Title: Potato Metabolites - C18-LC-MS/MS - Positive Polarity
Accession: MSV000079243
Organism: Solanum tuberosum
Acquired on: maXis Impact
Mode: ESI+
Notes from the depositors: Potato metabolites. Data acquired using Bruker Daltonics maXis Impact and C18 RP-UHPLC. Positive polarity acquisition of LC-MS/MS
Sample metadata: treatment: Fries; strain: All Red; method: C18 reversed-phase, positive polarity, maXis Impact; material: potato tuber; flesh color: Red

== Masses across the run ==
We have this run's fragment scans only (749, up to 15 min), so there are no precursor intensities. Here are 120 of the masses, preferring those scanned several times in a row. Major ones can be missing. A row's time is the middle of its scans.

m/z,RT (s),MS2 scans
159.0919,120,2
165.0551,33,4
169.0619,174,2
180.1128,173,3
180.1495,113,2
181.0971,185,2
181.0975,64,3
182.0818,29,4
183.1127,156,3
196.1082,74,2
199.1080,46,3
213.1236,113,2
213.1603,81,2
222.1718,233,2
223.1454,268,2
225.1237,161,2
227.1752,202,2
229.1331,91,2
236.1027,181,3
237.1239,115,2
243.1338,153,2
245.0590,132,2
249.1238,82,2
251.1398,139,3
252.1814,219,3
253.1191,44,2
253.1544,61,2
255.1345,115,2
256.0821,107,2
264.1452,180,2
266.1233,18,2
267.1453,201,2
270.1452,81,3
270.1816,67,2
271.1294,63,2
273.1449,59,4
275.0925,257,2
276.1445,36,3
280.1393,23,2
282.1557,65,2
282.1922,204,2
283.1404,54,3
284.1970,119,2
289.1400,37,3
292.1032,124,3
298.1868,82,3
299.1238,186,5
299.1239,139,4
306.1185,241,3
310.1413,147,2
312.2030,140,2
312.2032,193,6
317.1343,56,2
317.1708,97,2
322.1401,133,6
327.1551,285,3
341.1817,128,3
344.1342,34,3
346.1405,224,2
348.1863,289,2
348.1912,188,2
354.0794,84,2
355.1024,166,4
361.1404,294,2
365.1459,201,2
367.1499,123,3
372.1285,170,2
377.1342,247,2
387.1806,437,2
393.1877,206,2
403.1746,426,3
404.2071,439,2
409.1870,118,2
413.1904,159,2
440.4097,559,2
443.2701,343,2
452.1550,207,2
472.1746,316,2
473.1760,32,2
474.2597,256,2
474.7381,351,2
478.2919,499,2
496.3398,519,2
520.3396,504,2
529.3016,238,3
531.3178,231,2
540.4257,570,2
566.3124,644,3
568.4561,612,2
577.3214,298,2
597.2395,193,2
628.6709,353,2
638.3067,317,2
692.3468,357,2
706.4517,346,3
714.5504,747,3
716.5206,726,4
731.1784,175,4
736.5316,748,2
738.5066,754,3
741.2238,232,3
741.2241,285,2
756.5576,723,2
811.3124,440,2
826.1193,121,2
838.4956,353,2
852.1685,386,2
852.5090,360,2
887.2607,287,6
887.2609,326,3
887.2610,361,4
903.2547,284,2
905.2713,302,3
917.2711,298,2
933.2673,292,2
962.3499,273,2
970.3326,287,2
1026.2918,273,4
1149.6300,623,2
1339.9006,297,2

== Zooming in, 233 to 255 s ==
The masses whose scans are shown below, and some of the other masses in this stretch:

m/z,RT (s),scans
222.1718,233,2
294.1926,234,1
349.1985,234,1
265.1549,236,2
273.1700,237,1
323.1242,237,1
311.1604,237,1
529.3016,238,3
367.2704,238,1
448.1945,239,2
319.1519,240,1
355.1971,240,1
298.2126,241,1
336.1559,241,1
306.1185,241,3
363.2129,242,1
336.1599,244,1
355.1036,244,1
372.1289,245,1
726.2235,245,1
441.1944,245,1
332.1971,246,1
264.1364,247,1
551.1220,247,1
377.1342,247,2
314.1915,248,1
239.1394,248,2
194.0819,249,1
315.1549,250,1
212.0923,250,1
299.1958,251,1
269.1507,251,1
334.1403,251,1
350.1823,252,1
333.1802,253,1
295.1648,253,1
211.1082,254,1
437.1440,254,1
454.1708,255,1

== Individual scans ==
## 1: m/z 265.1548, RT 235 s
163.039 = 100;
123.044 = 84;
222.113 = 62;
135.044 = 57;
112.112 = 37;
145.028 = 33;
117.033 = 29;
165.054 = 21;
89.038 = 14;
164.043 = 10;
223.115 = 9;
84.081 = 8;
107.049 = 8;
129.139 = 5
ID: C14H21N2O3+; most likely C14H20N2O3 as [M+H]+. No structure assigned.
Fragment ions:
  222.113 C12H16NO3+ (loss of C2H5N)
  165.054 C9H9O3+ (loss of C5H12N2)
  163.039 C9H7O3+ (loss of C5H14N2)
  145.028 C9H5O2+
  135.044 C8H7O2+ (loss of C6H14N2O)
  129.139 C7H17N2+ (loss of C7H4O3)
  123.044 C7H7O2+ (loss of C7H14N2O)
  117.033 C8H5O+ (loss of C6H16N2O2)
  112.112 C7H14N+ (loss of C7H7NO3)
  107.049 C7H7O+ (loss of C7H14N2O2)
  89.038 C7H5+ (loss of C7H16N2O3)
  84.081 C5H10N+ (loss of C9H11NO3)
Candidates for C14H20N2O3 [M+H]+, with the chance of each:
  N-(5-aminopentyl)-3-(3,4-dihydroxyphenyl)prop-2-enamide, NCCCCCNC(=O)C=Cc1ccc(O)c(O)c1 (in silico): 0.15
  not listed: 0.85

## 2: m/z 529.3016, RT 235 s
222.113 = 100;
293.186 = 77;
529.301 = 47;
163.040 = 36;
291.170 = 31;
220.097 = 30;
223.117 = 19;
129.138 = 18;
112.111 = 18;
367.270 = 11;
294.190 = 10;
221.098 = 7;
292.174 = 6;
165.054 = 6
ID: C28H41N4O6+; most likely C28H40N4O6 as [M+H]+. No structure assigned.
Fragment ions:
  529.301 precursor
  367.270 C19H35N4O3+ (loss of C9H6O3)
  293.186 C16H25N2O3+
  291.170 C16H23N2O3+
  222.113 C12H16NO3+
  220.097 C12H14NO3+
  165.054 C9H9O3+
  163.040 C9H7O3+
  129.138 C7H17N2+
  112.111 C7H14N+

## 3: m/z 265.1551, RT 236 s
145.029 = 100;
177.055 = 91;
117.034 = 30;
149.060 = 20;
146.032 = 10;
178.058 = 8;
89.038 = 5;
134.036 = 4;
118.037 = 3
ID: Feruloylputrescine, C14H20N2O3, [M+H]+, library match (level 2). SMILES COc1cc(C=CC(=O)NCCCCN)ccc1O.
Fragment ions:
  177.055 C10H9O3+ feruloyl acylium
  149.060 C9H9O2+ (piece *C=Cc1ccc(O)c(OC)c1)
  145.029 C9H5O2+
  117.034 C8H5O+ (loss of C6H16N2O2)
  89.038 C7H5+ (loss of C7H16N2O3)

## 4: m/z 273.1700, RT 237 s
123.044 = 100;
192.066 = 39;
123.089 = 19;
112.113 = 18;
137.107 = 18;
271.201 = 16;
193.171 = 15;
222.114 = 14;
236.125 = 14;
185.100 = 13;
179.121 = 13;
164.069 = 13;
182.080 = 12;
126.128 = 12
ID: Low-mass fragments fit 126.128 C8H16N+, 112.113 C7H14N+.

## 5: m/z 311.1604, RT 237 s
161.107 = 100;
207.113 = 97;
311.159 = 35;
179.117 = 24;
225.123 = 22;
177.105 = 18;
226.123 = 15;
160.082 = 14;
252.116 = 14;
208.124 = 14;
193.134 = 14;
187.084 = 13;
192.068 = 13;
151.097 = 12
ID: Formula candidates: C15H23N2O5+, score 0.22. Losses from the precursor: C5H8O4 to 179.117.

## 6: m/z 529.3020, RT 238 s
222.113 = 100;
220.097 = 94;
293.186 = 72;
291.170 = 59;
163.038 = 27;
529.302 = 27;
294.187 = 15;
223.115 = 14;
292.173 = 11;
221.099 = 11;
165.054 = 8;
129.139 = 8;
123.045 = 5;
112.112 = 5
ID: C28H41N4O6+; most likely C28H40N4O6 as [M+H]+. No structure assigned.
Fragment ions:
  529.302 precursor
  293.186 C16H25N2O3+
  291.170 C16H23N2O3+
  222.113 C12H16NO3+
  220.097 C12H14NO3+
  165.054 C9H9O3+
  163.038 C9H7O3+
  129.139 C7H17N2+
  123.045 C7H7O2+
  112.112 C7H14N+

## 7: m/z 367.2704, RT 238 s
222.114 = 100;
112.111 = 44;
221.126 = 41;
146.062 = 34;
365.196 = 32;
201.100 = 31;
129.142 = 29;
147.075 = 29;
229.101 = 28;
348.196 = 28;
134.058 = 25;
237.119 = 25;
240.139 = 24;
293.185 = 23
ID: Tentative composition C19H35N4O3+. This scan alone may not settle the call. Much of the strong signal is not assigned to this ion.

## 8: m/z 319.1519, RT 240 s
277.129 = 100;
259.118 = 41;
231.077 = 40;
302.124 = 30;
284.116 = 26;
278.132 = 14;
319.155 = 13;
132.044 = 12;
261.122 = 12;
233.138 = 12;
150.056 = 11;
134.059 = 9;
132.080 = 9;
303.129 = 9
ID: Tentative composition C14H19N6O3+. This scan alone may not settle the call.
Fragment ions:
  302.124 C14H16N5O3+ (loss of NH3)
  284.116 C14H14N5O2+ (loss of H2O + NH3)
  277.129 C13H17N4O3+ (loss of CH2N2)
  259.118 C13H15N4O2+ (loss of CH4N2O)
  233.138 C12H17N4O+ (loss of C2H2N2O2)
  231.077 C12H11N2O3+ (loss of C2H8N4)
  150.056 C8H8NO2+ (loss of C6H11N5O)
  134.059 C8H8NO+ (loss of C6H11N5O2)
  132.080 C9H10N+ (loss of C5H9N5O3)
  132.044 C8H6NO+ (loss of C6H13N5O2)

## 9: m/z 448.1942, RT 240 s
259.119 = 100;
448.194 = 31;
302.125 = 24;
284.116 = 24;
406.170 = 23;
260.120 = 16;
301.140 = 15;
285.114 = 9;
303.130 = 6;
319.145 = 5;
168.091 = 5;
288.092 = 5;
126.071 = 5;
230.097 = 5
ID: [M+H]+ of C19H25N7O6; best candidate, uncertain: NC1=NC2NCC(CNc3ccc(C(=O)NC(CCC(=O)O)C(=O)O)cc3)NC2C(=O)N1.
Fragment ions:
  448.194 precursor
  406.170 C18H24N5O6+ (loss of CH2N2)
  302.125 C14H16N5O3+ (loss of C5H10N2O3)
  288.092 C9H14N5O6+ (loss of C10H12N2)
Candidates for C19H25N7O6 [M+H]+, with the chance of each:
  NC1=NC2NCC(CNc3ccc(C(=O)NC(CCC(=O)O)C(=O)O)cc3)NC2C(=O)N1: 0.57
  not listed: 0.43

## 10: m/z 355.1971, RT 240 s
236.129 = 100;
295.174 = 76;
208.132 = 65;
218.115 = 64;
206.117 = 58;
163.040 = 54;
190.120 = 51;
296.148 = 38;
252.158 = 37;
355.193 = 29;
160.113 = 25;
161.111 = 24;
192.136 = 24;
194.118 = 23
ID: Losses from the precursor: C2H4O2 to 295.174. Low-mass fragments fit 160.113 C11H14N+.

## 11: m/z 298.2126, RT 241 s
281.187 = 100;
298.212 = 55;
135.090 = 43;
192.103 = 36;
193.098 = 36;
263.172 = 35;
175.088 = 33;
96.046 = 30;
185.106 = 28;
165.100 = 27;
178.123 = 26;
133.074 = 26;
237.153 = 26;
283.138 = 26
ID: The ion is C15H28N3O3+. This scan alone may not settle the call. Much of the strong signal is not assigned to this ion.

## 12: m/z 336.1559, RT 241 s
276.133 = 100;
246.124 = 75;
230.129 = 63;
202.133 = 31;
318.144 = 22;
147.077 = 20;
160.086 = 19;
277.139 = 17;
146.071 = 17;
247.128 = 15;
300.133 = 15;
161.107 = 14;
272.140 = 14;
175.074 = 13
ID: C16H22N3O5+; most likely C16H21N3O5 as [M+H]+. No structure assigned. This scan alone may not settle the call.
Fragment ions:
  318.144 C16H20N3O4+ (loss of H2O)
  300.133 C16H18N3O3+ (loss of 2 H2O)
  276.133 C14H18N3O3+ (loss of C2H4O2)
  272.140 C15H18N3O2+ (loss of CH2O2 + H2O)
  246.124 C13H16N3O2+ (loss of C3H6O3)
  230.129 C13H16N3O+ (loss of C3H6O4)
  202.133 C12H16N3+ (loss of C4H6O5)
  161.107 C10H13N2+ (loss of C6H9NO5)
  160.086 C9H10N3+ (loss of C7H12O5)
  147.077 C5H11N2O3+ (loss of C11H11NO2)
  146.071 C8H8N3+ (loss of C8H14O5)
Candidates for C16H21N3O5 [M+H]+, with the chance of each:
  Gly-Tyr-Pro, NCC(=O)NC(Cc1ccc(O)cc1)C(=O)N1CCCC1C(=O)O: 0.11
  Tyr-Gly-Pro, NC(Cc1ccc(O)cc1)C(=O)NCC(=O)N1CCCC1C(=O)O: 0.04
  not listed: 0.85

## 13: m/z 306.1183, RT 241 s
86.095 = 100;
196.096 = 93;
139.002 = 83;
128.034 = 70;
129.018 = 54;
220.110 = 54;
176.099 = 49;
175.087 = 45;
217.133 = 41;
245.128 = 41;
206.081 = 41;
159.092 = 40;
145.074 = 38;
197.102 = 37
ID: The ion is C12H20NO8+. This scan alone may not settle the call.

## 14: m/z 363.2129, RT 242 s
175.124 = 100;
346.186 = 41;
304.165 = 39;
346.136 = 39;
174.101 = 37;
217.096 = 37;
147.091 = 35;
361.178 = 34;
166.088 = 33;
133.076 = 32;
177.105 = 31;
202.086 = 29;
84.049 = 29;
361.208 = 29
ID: Losses from the precursor: NH3 to 346.186. Low-mass fragments fit 133.076 C8H9N2+.

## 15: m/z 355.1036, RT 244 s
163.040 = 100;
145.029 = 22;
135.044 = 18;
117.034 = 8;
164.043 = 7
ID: The ion is C16H19O9+. This scan alone may not settle the call.

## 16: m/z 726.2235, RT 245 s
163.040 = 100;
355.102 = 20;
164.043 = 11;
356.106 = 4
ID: [2M+NH4]+ of C16H18O9; a weak lead is Chlorogenic Acid, O=C(C=Cc1ccc(O)c(O)c1)OC1CC(O)(C(=O)O)CC(O)C1O or something close to it. Another ion of the same compound would help confirm this.
Fragment ions:
  355.102 C16H19O9+
  163.040 C9H7O3+

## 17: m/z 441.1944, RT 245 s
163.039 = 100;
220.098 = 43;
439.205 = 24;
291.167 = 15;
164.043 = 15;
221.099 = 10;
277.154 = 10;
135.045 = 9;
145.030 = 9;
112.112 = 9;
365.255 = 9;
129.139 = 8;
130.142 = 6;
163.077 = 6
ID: Low-mass fragments fit 129.139 C7H17N2+, 112.112 C7H14N+.

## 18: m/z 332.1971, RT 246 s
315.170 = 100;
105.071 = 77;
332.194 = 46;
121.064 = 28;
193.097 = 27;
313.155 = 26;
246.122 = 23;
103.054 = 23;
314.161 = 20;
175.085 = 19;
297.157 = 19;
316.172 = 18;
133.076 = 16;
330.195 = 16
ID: C18H26N3O3+; most likely C18H25N3O3 as [M+H]+. No structure assigned.
Fragment ions:
  332.194 precursor
  315.170 C18H23N2O3+ (loss of NH3)
  314.161 C18H22N2O3+•
  246.122 C13H16N3O2+ (loss of C5H10O)
  193.097 C10H13N2O2+ (loss of C8H13NO)
  175.085 C10H11N2O+ (loss of C8H15NO2)
  133.076 C8H9N2+ (loss of C10H17NO3)
  105.071 C8H9+
  103.054 C8H7+

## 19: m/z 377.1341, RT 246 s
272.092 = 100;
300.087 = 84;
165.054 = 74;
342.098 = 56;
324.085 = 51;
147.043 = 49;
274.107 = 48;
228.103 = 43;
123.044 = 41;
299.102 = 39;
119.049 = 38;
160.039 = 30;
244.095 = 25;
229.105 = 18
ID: Tentative composition C18H21N2O7+.
Fragment ions:
  342.098 C18H16NO6+ (loss of H2O + NH3)
  324.085 C18H14NO5+ (loss of 2 H2O + NH3)
  300.087 C16H14NO5+ (loss of C2H7NO2)
  299.102 C16H15N2O4+ (loss of C2H6O3)
  274.107 C15H16NO4+ (loss of C3H5NO3)
  272.092 C15H14NO4+ (loss of C3H7NO3)
  244.095 C14H14NO3+ (loss of C4H7NO4)
  228.103 C14H14NO2+ (loss of C4H7NO5)
  165.054 C9H9O3+
  160.039 C9H6NO2+
  147.043 C9H7O2+
  123.044 C7H7O2+
  119.049 C8H7O+

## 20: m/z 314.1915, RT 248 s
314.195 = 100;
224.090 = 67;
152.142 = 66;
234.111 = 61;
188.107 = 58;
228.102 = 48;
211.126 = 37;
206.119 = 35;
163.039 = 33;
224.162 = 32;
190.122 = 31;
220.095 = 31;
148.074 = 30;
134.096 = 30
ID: Low-mass fragments fit 134.096 C9H12N+.

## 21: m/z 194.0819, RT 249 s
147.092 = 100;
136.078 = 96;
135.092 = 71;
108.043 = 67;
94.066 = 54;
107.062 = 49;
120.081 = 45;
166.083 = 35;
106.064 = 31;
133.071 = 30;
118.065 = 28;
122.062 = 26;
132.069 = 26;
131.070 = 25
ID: Tentative composition C10H12NO3+. Much of the strong signal is not assigned to this ion.

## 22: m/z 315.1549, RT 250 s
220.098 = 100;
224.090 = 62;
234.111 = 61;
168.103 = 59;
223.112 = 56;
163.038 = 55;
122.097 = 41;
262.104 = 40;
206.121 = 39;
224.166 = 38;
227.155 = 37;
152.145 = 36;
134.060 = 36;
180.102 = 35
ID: Formula candidates: C14H23N2O6+, score 0.16. Losses from the precursor: C3H9NO2 to 224.090. Low-mass fragments fit 122.097 C8H12N+.

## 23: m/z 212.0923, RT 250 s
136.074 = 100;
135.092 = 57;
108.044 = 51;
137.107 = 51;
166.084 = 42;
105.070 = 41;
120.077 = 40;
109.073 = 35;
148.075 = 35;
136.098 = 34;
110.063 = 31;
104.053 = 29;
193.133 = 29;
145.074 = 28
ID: C10H14NO4+; most likely C10H13NO4 as [M+H]+. No structure assigned.

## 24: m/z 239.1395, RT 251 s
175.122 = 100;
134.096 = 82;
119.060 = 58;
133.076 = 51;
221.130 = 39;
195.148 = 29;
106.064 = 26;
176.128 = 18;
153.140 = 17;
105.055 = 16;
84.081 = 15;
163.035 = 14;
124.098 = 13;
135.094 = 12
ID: Tentative composition C12H19N2O3+.
Fragment ions:
  221.130 C12H17N2O2+ (loss of H2O)
  195.148 C11H19N2O+ (loss of CO2)
  175.122 C11H15N2+ (loss of CH2O2 + H2O)
  153.140 C9H17N2+ (loss of C3H2O3)
  134.096 C9H12N+ (loss of C3H7NO3)
  133.076 C8H9N2+ (loss of C4H10O3)
  119.060 C7H7N2+ (loss of C5H12O3)
  105.055 C4H9O3+ (loss of C8H10N2)
  84.081 C5H10N+ (loss of C7H9NO3)

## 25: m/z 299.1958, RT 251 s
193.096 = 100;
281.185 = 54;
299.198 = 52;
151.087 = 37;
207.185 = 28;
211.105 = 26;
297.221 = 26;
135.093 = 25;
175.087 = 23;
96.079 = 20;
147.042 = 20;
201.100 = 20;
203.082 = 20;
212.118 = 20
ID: Formula candidates: C15H27N2O4+, score 0.66. If right, neutral C15H26N2O4, [M+H]+. If C15H27N2O4+: fragments: 281.185 C15H25N2O3+, 207.185 C13H23N2+, 151.087 C8H11N2O+, 135.093 C8H11N2+. Losses from the precursor: H2O to 281.185.

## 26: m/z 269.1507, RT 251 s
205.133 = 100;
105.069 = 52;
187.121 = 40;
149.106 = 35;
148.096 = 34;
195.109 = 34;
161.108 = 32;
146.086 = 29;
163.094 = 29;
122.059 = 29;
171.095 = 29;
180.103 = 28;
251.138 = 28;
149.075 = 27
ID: Tentative composition C13H21N2O4+.

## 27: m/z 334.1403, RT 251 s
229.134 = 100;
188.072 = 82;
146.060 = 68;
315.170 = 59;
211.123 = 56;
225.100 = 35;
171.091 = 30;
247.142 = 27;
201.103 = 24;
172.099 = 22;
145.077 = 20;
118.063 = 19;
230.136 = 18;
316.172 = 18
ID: [M+H]+ of C16H19N3O5; a weak lead is Golotimod, NC(CCC(=O)NC(Cc1c[nH]c2ccccc12)C(=O)O)C(=O)O or something close to it.
Fragment ions:
  229.134 C14H17N2O+ (loss of C2H3NO4)
  225.100 C11H15NO4+•
  211.123 C14H15N2+ (loss of C2H5NO5)
  201.103 C12H13N2O+ (loss of C4H7NO4)
  188.072 C11H10NO2+ (loss of C5H10N2O3)
  172.099 C11H12N2+•
  171.091 C11H11N2+ (loss of C5H9NO5)
  146.060 C9H8NO+ (loss of C7H12N2O4)
  145.077 C9H9N2+ (loss of C7H11NO5)
Candidates for C16H19N3O5 [M+H]+, with the chance of each:
  Golotimod, NC(CCC(=O)NC(Cc1c[nH]c2ccccc12)C(=O)O)C(=O)O: 0.25
  not listed: 0.75

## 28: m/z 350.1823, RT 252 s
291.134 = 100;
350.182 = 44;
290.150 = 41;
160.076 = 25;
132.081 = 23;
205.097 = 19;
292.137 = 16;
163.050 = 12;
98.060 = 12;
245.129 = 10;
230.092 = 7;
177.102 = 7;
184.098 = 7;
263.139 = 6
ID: C16H24N5O4+; most likely C16H23N5O4 as [M+H]+. No structure assigned.
Fragment ions:
  350.182 precursor
  291.134 C15H19N2O4+ (loss of CH5N3)
  290.150 C15H20N3O3+ (loss of CH4N2O)
  263.139 C14H19N2O3+ (loss of C2H5N3O)
  245.129 C14H17N2O2+ (loss of C2H7N3O2)
  230.092 C12H12N3O2+ (loss of C4H12N2O2)
  205.097 C11H13N2O2+ (loss of C5H11N3O2)
  184.098 C9H14NO3+ (loss of C7H10N4O)
  177.102 C10H13N2O+ (loss of C6H11N3O3)
  163.050 C8H7N2O2+ (loss of C8H17N3O2)
  160.076 C10H10NO+ (loss of C6H14N4O3)
  132.081 C9H10N+
  98.060 C5H8NO+

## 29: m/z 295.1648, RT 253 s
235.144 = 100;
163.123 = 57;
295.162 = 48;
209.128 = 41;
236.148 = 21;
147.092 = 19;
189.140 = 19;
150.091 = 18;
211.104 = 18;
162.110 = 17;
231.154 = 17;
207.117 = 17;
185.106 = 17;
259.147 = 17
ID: Tentative composition C15H23N2O4+.
Fragment ions:
  295.162 precursor
  235.144 C13H19N2O2+ (loss of C2H4O2)
  209.128 C11H17N2O2+ (loss of C4H6O2)
  189.140 C12H17N2+ (loss of C3H6O4)
  163.123 C10H15N2+ (loss of C5H8O4)
  150.091 C9H12NO+ (loss of C6H11NO3)
  147.092 C9H11N2+ (loss of C6H12O4)

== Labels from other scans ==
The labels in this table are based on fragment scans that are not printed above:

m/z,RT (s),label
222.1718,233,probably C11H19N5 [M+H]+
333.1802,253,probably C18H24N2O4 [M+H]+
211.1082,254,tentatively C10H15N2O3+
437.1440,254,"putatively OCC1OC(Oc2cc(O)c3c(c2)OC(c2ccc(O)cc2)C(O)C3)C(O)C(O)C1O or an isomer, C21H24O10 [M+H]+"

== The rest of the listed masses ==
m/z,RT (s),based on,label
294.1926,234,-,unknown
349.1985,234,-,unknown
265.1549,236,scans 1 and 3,"putatively Feruloylputrescine, C14H20N2O3 [M+H]+"
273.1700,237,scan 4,unknown
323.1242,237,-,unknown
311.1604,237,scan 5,unknown
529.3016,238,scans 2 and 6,probably C28H40N4O6 [M+H]+
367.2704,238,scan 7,tentatively C19H35N4O3+ (the spectrum may be mixed)
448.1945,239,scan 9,"tentatively NC1=NC2NCC(CNc3ccc(C(=O)NC(CCC(=O)O)C(=O)O)cc3)NC2C(=O)N1, C19H25N7O6 [M+H]+"
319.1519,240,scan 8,tentatively C14H19N6O3+
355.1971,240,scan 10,unknown
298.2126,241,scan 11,probably C15H28N3O3+ (the spectrum may be mixed)
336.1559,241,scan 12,probably C16H21N3O5 [M+H]+
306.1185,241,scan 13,probably C12H20NO8+
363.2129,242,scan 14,unknown
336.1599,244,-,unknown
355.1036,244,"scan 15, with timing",probably [M+H]+ of the molecule that gives 726.2235 (tentatively Chlorogenic Acid or an isomer)
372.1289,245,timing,probably [M+NH4]+ of the molecule that gives 726.2235 (tentatively Chlorogenic Acid or an isomer)
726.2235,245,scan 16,"tentatively Chlorogenic Acid or an isomer, C16H18O9 [2M+NH4]+"
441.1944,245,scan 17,unknown
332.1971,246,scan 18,probably C18H25N3O3 [M+H]+
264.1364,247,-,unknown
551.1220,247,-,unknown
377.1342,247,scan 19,tentatively C18H21N2O7+
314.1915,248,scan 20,unknown
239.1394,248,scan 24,tentatively C12H19N2O3+
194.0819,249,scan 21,tentatively C10H12NO3+ (the spectrum may be mixed)
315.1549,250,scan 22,unknown
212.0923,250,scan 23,probably C10H13NO4 [M+H]+
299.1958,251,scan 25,unknown
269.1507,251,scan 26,tentatively C13H21N2O4+
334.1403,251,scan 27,"tentatively Golotimod or an isomer, C16H19N3O5 [M+H]+"
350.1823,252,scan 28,probably C16H23N5O4 [M+H]+
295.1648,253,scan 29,tentatively C15H23N2O4+
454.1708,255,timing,probably [M+NH4]+ of the molecule that gives 437.1440 (C21H24O10)

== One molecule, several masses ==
- At 245 s, 3 masses probably come from one molecule, tentatively Chlorogenic Acid or an isomer (C16H18O9): 726.2235 [2M+NH4]+, 355.1036 [M+H]+ and 372.1289 [M+NH4]+.
- At 254 s, 2 masses probably come from one molecule, putatively OCC1OC(Oc2cc(O)c3c(c2)OC(c2ccc(O)cc2)C(O)C3)C(O)C(O)C1O or an isomer (C21H24O10): 437.1440 [M+H]+ and 454.1708 [M+NH4]+.